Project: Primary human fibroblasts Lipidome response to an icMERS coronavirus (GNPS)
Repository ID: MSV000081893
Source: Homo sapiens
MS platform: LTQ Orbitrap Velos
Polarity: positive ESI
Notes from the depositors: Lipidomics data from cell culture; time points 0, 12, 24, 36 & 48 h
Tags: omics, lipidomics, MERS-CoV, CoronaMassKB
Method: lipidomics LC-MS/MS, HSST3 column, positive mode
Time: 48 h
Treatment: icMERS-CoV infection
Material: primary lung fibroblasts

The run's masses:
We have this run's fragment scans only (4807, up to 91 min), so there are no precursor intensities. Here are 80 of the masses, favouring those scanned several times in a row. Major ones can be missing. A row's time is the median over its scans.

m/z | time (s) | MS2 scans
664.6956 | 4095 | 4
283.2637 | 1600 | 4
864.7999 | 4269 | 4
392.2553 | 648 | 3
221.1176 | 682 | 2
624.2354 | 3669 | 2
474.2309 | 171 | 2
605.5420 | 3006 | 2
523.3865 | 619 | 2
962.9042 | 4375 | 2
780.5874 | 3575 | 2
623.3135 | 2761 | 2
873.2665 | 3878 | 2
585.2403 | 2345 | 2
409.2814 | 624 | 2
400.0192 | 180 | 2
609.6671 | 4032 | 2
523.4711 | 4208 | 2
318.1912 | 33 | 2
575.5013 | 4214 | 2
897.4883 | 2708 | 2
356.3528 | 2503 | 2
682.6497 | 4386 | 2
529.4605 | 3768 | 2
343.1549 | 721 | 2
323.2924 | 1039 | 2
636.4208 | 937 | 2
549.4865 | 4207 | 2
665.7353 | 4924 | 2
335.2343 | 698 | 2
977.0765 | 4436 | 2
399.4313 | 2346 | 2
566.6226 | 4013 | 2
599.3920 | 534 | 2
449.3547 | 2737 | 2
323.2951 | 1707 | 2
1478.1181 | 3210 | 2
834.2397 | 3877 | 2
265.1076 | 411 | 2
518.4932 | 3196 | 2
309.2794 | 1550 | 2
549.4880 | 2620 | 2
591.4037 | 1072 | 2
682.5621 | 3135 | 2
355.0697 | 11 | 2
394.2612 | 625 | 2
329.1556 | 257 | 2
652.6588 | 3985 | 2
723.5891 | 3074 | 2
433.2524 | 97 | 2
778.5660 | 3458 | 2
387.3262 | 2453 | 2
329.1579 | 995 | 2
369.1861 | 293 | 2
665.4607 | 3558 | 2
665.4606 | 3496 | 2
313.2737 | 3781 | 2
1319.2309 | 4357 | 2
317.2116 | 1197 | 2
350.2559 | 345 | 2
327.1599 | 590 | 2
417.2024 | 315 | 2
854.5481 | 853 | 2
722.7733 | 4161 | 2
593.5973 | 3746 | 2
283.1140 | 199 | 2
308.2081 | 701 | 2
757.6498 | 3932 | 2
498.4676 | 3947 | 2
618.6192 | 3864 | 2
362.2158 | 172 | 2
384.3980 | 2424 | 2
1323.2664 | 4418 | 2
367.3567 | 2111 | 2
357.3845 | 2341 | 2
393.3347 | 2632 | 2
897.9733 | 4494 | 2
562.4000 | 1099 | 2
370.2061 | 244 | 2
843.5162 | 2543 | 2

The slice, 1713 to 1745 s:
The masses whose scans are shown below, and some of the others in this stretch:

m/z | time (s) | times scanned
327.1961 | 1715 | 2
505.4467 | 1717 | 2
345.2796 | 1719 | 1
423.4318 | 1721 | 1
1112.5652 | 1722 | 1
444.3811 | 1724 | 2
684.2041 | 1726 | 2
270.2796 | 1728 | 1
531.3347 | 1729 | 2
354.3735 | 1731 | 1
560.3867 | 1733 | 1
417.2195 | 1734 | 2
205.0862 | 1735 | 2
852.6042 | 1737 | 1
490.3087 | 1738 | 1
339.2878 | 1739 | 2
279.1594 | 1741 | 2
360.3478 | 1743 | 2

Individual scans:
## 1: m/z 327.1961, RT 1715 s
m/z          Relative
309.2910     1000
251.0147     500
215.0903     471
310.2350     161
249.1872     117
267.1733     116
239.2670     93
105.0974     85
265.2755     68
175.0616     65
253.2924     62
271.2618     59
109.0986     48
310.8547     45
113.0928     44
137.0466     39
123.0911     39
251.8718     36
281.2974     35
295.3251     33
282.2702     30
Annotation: Ion formula C21H27O3+; adduct and structure open. This scan alone may not settle the call.

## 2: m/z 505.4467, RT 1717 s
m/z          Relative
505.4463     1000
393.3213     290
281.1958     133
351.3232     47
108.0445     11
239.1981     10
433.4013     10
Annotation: Formula candidates: C29H61O6+, score 0.52. If right, neutral C29H60O6, [M+H]+. Under C29H61O6+: peaks explained: 393.3213 C21H45O6+, 281.1958 C13H29O6+.

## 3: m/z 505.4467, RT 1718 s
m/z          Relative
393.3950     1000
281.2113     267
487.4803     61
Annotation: Formula candidates: C30H57N4O2+, score 0.13.

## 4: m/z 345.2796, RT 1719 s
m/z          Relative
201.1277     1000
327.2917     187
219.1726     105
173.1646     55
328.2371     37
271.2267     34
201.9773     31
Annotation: Ion formula C23H37O2+; adduct and structure open. This scan alone may not settle the call.
Peak formulas, by exact mass:
- 201.1277 C14H17O+
- 219.1726 C15H23O+

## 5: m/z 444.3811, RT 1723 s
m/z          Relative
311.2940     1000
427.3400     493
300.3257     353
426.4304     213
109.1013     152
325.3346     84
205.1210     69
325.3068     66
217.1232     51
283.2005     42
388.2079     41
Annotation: Low-mass fragments fit 109.1013 C8H13+. Formula candidates: C24H50N3O4+, score 0.29.

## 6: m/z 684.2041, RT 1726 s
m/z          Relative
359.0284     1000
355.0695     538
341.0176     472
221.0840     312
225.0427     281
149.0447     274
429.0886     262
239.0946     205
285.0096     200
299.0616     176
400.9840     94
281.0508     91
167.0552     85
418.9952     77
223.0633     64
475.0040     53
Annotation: Likely siloxane background ion.

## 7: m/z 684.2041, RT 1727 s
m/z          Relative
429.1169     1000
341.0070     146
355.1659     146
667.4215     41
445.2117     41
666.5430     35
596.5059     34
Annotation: Likely siloxane background ion. This scan alone may not settle the call.

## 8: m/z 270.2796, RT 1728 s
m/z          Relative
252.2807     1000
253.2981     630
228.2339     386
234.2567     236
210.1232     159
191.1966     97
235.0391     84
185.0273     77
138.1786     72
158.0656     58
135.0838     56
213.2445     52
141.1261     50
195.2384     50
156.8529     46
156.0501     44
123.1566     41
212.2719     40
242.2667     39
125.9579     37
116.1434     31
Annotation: Best ion formula, uncertain: C17H36NO+. Much of the strong signal is not assigned to this ion.

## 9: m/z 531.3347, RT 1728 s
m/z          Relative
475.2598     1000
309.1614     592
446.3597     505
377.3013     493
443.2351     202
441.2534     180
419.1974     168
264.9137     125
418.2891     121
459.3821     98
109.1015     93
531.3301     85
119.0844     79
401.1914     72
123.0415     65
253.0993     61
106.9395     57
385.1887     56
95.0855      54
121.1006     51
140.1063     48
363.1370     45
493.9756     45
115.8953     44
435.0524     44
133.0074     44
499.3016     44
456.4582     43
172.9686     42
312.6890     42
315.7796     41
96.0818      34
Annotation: Low-mass fragments fit 109.1015 C8H13+, 95.0855 C7H11+.

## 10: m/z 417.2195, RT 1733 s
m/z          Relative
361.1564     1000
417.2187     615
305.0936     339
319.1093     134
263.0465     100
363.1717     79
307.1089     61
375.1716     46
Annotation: Mass differences fit C4H8 to 361.1564. Formula candidates: C24H34O4P+, score 0.32.

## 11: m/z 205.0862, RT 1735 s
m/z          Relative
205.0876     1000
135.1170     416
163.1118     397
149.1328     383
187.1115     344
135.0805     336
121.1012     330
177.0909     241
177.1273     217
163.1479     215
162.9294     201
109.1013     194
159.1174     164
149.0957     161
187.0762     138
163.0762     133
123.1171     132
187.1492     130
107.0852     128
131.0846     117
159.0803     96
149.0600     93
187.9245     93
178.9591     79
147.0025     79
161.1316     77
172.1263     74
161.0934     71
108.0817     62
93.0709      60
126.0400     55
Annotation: Ion formula C12H13O3+; adduct and structure open. This scan alone may not settle the call.

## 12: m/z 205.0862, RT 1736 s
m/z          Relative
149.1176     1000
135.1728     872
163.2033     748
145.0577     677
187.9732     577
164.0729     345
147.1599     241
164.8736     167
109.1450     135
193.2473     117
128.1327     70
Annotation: Ion formula C12H13O3+; adduct and structure open. This scan alone may not settle the call. Much of the strong signal is not assigned to this ion.

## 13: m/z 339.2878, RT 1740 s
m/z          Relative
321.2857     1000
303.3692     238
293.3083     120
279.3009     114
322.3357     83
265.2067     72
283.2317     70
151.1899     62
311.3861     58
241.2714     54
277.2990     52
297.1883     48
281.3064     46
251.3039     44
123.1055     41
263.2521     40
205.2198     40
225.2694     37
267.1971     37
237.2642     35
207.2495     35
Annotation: Ion formula C21H39O3+; adduct and structure open. This scan alone may not settle the call. Much of the strong signal is not assigned to this ion.

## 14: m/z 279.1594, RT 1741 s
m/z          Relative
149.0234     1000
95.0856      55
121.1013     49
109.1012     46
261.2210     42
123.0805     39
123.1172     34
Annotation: Ion C16H23O4+, likely [M+H]+ of C16H22O4; structure open.
Peak formulas, by exact mass:
- 95.0856 C7H11+
- 109.1012 C8H13+
- 121.1013 C9H13+
- 149.0234 C8H5O3+

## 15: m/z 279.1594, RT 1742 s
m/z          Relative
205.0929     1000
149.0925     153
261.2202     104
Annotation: Ion formula C16H23O4+; adduct and structure open. This scan alone may not settle the call. Much of the strong signal is not assigned to this ion.

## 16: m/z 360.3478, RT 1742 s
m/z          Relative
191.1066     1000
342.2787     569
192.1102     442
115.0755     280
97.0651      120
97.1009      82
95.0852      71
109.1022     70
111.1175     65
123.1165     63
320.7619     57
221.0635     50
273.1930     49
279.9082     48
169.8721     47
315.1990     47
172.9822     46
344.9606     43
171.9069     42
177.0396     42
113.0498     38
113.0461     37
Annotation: Low-mass fragments fit 123.1165 C9H15+, 111.1175 C8H15+, 109.1022 C8H13+, 97.1009 C7H13+, 95.0852 C7H11+.

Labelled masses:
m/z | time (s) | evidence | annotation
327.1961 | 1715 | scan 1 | probably C21H27O3+
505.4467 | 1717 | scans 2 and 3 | no label
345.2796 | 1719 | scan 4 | probably C23H37O2+
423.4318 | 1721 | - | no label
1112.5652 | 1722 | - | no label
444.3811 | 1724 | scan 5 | no label
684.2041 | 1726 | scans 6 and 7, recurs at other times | probably a siloxane background ion (perhaps background, or a peak's tail)
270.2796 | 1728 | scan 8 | tentatively C17H36NO+ (the spectrum may be mixed)
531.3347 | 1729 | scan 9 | no label
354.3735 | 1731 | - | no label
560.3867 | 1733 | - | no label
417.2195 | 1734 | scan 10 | no label
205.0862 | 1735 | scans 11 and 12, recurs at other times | probably C12H13O3+ (perhaps background, or a peak's tail)
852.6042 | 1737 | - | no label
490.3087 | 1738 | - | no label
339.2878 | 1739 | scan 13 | probably C21H39O3+ (the spectrum may be mixed)
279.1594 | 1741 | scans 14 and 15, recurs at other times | probably C16H22O4 [M+H]+ (perhaps background, or a peak's tail)
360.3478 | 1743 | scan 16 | no label